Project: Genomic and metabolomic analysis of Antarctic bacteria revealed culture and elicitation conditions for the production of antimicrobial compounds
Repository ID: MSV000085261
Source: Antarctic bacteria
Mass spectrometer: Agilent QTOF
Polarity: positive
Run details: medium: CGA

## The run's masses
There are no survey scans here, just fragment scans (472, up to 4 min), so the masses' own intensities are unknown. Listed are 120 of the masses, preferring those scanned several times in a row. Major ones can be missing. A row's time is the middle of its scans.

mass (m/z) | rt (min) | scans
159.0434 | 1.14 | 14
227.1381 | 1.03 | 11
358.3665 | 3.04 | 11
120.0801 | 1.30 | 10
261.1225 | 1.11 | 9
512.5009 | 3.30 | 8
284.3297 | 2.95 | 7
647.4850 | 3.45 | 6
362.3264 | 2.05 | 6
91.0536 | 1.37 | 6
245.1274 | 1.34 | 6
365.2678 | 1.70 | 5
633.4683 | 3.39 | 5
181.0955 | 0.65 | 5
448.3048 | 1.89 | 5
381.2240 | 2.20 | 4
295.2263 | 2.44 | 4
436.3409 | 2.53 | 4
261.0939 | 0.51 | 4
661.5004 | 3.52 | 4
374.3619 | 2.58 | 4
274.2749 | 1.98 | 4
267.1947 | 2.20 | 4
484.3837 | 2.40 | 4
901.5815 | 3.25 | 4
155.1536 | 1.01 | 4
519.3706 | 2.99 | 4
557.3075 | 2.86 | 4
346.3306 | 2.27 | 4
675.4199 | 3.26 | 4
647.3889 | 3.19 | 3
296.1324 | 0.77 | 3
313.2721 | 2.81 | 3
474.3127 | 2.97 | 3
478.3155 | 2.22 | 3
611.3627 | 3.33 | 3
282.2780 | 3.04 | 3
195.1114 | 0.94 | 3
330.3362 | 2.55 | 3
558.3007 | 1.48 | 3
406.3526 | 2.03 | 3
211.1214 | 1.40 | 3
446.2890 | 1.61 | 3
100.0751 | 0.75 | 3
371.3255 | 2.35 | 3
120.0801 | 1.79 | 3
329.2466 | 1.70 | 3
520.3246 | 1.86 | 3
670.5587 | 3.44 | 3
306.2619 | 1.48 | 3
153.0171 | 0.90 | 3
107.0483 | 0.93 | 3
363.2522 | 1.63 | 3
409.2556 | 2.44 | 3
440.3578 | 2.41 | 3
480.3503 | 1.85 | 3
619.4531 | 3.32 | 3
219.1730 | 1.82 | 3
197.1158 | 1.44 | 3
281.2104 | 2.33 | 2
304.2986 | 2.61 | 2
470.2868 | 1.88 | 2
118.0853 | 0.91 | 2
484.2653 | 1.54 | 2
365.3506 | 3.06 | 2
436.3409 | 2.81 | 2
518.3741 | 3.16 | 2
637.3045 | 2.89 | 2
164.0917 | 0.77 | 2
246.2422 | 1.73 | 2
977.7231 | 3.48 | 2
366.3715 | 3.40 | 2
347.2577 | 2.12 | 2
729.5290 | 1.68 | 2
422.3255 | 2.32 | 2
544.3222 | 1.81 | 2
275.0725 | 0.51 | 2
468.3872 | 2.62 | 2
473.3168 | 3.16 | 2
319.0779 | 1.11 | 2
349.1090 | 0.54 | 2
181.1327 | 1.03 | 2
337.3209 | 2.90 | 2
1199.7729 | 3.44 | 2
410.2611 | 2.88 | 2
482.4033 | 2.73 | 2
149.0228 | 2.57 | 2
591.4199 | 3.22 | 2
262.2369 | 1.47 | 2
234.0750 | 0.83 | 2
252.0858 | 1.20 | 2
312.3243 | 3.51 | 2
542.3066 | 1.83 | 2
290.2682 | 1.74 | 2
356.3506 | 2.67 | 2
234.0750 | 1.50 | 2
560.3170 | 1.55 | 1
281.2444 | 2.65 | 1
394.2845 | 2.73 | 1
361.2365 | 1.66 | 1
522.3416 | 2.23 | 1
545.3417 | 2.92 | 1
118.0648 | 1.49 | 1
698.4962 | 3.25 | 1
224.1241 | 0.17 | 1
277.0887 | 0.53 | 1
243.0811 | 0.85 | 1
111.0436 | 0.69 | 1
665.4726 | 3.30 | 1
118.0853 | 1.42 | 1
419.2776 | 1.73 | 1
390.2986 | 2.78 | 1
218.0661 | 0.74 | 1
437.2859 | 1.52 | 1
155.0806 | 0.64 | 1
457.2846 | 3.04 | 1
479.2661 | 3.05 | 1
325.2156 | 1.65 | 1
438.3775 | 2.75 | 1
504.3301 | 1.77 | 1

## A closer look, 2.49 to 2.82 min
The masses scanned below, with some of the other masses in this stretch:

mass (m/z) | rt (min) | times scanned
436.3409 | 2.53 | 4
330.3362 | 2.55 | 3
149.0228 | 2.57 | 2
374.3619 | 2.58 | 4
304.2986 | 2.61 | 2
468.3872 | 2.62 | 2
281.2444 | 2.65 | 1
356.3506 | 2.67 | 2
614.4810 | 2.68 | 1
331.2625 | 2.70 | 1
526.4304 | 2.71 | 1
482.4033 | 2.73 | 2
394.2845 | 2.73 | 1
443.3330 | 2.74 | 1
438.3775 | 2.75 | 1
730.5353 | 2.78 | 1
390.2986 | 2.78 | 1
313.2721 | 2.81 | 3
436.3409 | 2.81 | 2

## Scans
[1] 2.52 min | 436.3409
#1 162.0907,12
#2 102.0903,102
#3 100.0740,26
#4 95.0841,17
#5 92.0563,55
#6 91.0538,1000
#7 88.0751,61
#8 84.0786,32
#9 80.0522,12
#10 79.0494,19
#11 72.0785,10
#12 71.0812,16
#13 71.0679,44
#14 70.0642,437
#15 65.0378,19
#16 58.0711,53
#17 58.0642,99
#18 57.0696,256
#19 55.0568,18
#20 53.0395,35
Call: C26H46NO4+; most likely C26H45NO4 as [M+H]+. No structure assigned.
Peaks:
- 102.0903 = C5H12NO+
- 91.0538 = C7H7+
- 88.0751 = C4H10NO+
- 70.0642 = C4H8N+
- 58.0642 = C3H8N+
- 57.0696 = C4H9+

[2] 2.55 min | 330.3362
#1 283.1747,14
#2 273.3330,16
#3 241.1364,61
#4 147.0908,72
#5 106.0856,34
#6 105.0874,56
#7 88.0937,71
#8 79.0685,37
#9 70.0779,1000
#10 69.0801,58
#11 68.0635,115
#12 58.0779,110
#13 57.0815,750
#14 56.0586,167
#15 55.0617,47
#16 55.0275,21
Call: Best ion formula, uncertain: C20H44NO2+.

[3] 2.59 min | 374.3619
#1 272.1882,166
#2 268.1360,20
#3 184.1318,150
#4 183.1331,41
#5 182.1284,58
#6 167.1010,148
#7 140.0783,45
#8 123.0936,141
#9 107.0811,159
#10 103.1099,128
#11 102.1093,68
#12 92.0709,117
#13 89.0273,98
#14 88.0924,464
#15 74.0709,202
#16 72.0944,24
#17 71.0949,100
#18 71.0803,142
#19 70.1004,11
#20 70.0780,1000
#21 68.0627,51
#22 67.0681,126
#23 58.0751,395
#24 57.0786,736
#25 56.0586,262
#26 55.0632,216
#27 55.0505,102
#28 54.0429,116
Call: Best ion formula, uncertain: C22H48NO3+. Another ion of the same compound would help confirm this. Some main peaks are unassigned, so the spectrum may be mixed.

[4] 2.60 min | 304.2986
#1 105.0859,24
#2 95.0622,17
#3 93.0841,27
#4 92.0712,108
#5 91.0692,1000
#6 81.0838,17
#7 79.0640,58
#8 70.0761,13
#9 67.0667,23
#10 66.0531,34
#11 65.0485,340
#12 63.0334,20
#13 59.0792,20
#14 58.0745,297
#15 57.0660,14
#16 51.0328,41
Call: The ion is C21H38N+. Some main peaks are unassigned, so the spectrum may be mixed.

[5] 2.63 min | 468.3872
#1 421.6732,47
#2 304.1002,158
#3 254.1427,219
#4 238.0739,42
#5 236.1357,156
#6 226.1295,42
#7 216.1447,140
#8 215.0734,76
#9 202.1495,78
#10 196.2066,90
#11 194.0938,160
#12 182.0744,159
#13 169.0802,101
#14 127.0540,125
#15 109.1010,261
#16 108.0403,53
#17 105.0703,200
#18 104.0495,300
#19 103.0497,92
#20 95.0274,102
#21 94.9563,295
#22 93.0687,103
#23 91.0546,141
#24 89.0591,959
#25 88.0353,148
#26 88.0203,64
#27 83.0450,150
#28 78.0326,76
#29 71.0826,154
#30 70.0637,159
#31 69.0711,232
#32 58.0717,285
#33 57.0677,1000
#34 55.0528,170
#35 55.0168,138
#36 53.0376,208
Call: Best ion formula, uncertain: C24H54NO7+. This scan alone may not settle the call.

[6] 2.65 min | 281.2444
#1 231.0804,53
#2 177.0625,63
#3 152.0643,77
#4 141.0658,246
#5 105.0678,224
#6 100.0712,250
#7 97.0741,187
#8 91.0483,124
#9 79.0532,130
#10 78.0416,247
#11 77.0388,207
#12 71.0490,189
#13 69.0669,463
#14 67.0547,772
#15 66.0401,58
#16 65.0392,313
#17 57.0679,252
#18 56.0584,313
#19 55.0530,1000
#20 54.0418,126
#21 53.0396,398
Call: C18H33O2+; most likely C18H32O2 as [M+H]+. No structure assigned.
Peaks:
- 79.0532 = C6H7+
- 77.0388 = C6H5+
- 71.0490 = C4H7O+
- 67.0547 = C5H7+
- 65.0392 = C5H5+
- 55.0530 = C4H7+
- 53.0396 = C4H5+

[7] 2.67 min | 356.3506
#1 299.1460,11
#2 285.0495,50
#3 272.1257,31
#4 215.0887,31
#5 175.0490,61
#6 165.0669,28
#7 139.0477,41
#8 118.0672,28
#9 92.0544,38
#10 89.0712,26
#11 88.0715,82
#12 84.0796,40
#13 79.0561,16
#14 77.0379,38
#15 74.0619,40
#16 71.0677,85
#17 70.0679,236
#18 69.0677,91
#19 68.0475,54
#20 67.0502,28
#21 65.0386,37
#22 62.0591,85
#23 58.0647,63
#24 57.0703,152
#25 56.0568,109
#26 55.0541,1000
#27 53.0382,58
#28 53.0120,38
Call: The ion is C22H46NO2+. This scan alone may not settle the call.
Peaks:
- 62.0591 = C2H8NO+
- 58.0647 = C3H8N+
- 57.0703 = C4H9+
- 55.0541 = C4H7+
- 53.0382 = C4H5+

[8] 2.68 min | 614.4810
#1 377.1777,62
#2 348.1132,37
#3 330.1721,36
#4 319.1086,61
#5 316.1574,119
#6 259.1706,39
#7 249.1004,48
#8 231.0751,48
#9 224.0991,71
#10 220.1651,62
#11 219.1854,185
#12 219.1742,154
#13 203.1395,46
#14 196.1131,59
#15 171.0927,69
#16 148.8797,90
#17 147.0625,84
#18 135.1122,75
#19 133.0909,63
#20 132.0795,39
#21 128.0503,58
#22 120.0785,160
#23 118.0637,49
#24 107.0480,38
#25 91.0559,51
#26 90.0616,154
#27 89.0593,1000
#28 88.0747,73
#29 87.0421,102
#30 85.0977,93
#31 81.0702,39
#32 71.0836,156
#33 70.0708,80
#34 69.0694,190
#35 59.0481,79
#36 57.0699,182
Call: Best ion formula, uncertain: C31H68NO10+.
Peaks:
- 316.1574 = C11H26NO9+
- 219.1742 = C15H23O+
- 196.1131 = C14H14N+
- 89.0593 = C4H9O2+
- 69.0694 = C5H9+
- 59.0481 = C3H7O+
- 57.0699 = C4H9+
Candidates for C31H64O10 [M+NH4]+, with the chance of each:
- CCCCCCCCCCCCCOCCOCCOCCOCCOCCOCCOCCOCCOCCO (0.48)
- other (0.52)

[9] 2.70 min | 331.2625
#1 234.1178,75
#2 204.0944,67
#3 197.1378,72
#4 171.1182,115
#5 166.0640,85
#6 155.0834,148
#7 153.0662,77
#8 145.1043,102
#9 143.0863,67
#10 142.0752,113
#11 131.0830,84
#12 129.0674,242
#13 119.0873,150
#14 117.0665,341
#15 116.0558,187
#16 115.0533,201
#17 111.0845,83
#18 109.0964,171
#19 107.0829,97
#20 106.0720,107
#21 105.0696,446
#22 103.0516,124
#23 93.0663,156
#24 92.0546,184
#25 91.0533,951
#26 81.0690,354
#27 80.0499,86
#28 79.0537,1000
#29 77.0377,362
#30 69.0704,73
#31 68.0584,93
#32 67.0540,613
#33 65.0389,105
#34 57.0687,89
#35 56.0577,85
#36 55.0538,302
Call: C22H35O2+; most likely C22H34O2 as [M+H]+. No structure assigned.
Peaks:
- 155.0834 = C12H11+
- 143.0863 = C11H11+
- 115.0533 = C9H7+
- 105.0696 = C8H9+
- 91.0533 = C7H7+
- 81.0690 = C6H9+
- 79.0537 = C6H7+
- 77.0377 = C6H5+
- 69.0704 = C5H9+
- 67.0540 = C5H7+
- 65.0389 = C5H5+
- 57.0687 = C4H9+
- 55.0538 = C4H7+

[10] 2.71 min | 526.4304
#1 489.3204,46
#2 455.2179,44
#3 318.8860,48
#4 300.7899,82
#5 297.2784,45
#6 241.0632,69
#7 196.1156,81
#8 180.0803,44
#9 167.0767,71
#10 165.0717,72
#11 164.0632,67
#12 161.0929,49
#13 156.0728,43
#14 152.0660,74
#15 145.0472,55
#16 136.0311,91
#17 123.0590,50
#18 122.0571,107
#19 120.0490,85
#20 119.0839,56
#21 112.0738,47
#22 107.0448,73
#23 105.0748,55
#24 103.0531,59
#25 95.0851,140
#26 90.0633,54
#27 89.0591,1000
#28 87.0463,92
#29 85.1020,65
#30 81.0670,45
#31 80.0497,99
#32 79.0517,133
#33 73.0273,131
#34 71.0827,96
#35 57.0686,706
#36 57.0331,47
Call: Best ion formula, uncertain: C27H60NO8+. This scan alone may not settle the call.
Peaks:
- 196.1156 = C7H18NO5+
- 119.0839 = C9H11+
- 103.0531 = C8H7+
- 95.0851 = C7H11+
- 85.1020 = C6H13+
- 73.0273 = C3H5O2+
- 57.0686 = C4H9+
- 57.0331 = C3H5O+
Candidates for C27H56O8 [M+NH4]+, with the chance of each:
- CCCCCCCCCCCCCOCCOCCOCCOCCOCCOCCOCCO (0.30)
- CC(C)CCCCCCCCCCOCCOCCOCCOCCOCCOCCOCCO (0.05)
- other (0.65)

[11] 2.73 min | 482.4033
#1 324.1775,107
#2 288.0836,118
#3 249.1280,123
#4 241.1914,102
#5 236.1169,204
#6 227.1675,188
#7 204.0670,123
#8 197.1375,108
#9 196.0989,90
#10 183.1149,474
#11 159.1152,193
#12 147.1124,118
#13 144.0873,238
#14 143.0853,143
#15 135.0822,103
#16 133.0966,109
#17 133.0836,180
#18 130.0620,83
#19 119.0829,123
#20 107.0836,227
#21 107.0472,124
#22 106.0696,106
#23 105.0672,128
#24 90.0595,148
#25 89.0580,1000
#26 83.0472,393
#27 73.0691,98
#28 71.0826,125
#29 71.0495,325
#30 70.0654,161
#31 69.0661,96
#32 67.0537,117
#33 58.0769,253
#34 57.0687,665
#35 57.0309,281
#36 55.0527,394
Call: C25H56NO7+; most likely C25H52O7 as [M+NH4]+. No structure assigned. This scan alone may not settle the call.
Peaks:
- 183.1149 = C14H15+
- 159.1152 = C12H15+
- 143.0853 = C11H11+
- 107.0836 = C8H11+
- 107.0472 = C7H7O+
- 71.0495 = C4H7O+
- 67.0537 = C5H7+
- 57.0687 = C4H9+
- 55.0527 = C4H7+
Candidates for C25H52O7 [M+NH4]+, with the chance of each:
- CCCCCCCCCCCCCOCCOCCOCCOCCOCCOCCO (0.06)
- CC(C)CCCCCCCCCCOCCOCCOCCOCCOCCOCCO (0.04)
- CCCCCCCOCCOCCOCCOCCOCCOCCOCCCCCC (0.03)
- other (0.87)

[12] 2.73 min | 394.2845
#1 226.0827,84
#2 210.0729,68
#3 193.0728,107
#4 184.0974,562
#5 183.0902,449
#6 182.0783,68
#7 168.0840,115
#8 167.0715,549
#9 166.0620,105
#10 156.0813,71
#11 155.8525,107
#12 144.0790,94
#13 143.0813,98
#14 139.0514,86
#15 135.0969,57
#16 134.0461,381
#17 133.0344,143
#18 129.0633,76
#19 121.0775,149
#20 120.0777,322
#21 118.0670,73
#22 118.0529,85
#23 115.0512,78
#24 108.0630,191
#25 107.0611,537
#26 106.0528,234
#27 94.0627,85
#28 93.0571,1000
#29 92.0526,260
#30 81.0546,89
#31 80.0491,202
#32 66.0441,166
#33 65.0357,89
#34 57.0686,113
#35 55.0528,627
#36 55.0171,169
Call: Low-mass fragments fit 57.0686 C4H9+, 55.0528 C4H7+, 55.0171 C3H3O+.

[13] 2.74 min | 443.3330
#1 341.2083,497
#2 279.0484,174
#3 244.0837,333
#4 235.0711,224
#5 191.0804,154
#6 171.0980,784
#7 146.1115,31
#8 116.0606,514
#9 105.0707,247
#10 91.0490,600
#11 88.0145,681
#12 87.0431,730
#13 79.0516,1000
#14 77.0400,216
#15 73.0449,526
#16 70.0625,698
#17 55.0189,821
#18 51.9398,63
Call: C23H48NaO6+; most likely C23H48O6 as [M+Na]+. No structure assigned. Another ion of the same compound would help confirm this.
Peaks:
- 171.0980 = C7H16NaO3+
- 105.0707 = C8H9+
- 87.0431 = C4H7O2+
- 55.0189 = C3H3O+

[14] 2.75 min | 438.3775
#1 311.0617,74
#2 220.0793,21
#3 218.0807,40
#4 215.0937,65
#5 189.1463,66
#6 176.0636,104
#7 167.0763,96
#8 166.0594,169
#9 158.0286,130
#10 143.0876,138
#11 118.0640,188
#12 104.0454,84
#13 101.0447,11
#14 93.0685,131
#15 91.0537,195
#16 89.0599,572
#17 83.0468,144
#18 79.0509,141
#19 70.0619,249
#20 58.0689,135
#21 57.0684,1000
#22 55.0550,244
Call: Comes out with scan 13, and together they fit one molecule, C23H48O6, as [M+Na]+ there and [M+NH4]+ here. The ion is then C23H52NO6+.
Peaks:
- 189.1463 = C10H21O3+
- 93.0685 = C7H9+
- 91.0537 = C7H7+
- 57.0684 = C4H9+
- 55.0550 = C4H7+
Candidates for C23H48O6 [M+NH4]+, with the chance of each:
- 2-[2-[2-[2-(2-tridecoxyethoxy)ethoxy]ethoxy]ethoxy]ethanol, CCCCCCCCCCCCCOCCOCCOCCOCCOCCO (0.21)
- other (0.79)

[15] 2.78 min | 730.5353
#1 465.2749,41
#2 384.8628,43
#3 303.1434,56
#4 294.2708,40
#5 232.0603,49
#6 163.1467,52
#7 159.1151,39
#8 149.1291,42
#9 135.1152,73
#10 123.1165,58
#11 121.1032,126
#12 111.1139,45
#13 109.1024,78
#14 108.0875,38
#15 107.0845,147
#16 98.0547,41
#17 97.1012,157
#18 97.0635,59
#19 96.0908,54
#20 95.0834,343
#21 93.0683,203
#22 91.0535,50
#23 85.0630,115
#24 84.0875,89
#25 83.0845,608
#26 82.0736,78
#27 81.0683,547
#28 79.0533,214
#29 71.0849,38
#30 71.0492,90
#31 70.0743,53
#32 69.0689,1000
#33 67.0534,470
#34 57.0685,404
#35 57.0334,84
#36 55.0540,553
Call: The ion is C40H77NO8P+.
Peaks:
- 232.0603 = C12H10NO4+
- 163.1467 = C12H19+
- 135.1152 = C10H15+
- 123.1165 = C9H15+
- 109.1024 = C8H13+
- 107.0845 = C8H11+
- 97.1012 = C7H13+
- 97.0635 = C6H9O+
- 93.0683 = C7H9+
- 91.0535 = C7H7+
- 85.0630 = C5H9O+
- 83.0845 = C6H11+
- 81.0683 = C6H9+
- 79.0533 = C6H7+
- 71.0492 = C4H7O+
- 69.0689 = C5H9+
- 67.0534 = C5H7+
- 57.0685 = C4H9+
- 57.0334 = C3H5O+
- 55.0540 = C4H7+

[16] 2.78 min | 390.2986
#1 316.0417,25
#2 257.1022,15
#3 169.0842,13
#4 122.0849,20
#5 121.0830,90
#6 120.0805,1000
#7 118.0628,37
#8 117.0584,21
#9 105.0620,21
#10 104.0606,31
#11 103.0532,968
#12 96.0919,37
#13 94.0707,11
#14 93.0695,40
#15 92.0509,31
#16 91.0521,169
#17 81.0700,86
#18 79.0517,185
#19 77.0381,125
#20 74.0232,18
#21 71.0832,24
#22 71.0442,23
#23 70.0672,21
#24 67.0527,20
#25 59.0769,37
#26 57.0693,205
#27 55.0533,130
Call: Tentatively Phe-C15:0, CCCCCCCCCCCCCCC(=O)NC(Cc1ccccc1)C(=O)O or a related isomer (C24H39NO3, [M+H]+). Likely class: Carboxylic acids and derivatives.
Peaks:
- 120.0805 = C8H10N+
- 103.0532 = C8H7+
- 93.0695 = C7H9+
- 81.0700 = C6H9+
- 77.0381 = C6H5+
- 57.0693 = C4H9+
- 55.0533 = C4H7+

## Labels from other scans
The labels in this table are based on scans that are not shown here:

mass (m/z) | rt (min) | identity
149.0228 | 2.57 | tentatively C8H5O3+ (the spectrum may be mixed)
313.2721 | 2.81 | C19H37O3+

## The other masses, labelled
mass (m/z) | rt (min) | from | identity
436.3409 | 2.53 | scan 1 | probably C26H45NO4 [M+H]+
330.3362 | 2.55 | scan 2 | tentatively C20H44NO2+
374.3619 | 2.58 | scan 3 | tentatively C22H48NO3+ (the spectrum may be mixed)
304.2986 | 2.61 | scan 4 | probably C21H38N+ (the spectrum may be mixed)
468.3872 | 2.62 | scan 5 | tentatively C24H54NO7+
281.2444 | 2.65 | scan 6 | probably C18H32O2 [M+H]+
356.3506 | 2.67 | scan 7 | probably C22H46NO2+
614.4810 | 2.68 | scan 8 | tentatively C31H68NO10+
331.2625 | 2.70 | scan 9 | probably C22H34O2 [M+H]+
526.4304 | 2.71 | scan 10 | tentatively C27H60NO8+
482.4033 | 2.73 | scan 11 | probably C25H52O7 [M+NH4]+
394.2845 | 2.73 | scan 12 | unknown
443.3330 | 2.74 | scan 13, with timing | probably [M+Na]+ of the molecule that gives 438.3775 (C23H48O6)
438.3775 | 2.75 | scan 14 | probably C23H48O6 [M+NH4]+
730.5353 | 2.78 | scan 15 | C40H77NO8P+
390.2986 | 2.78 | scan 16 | tentatively Phe-C15:0 or an isomer, C24H39NO3 [M+H]+
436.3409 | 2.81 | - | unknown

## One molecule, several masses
- At 2.75 min, 2 masses probably come from one molecule, C23H48O6: 438.3775 [M+NH4]+ and 443.3330 [M+Na]+.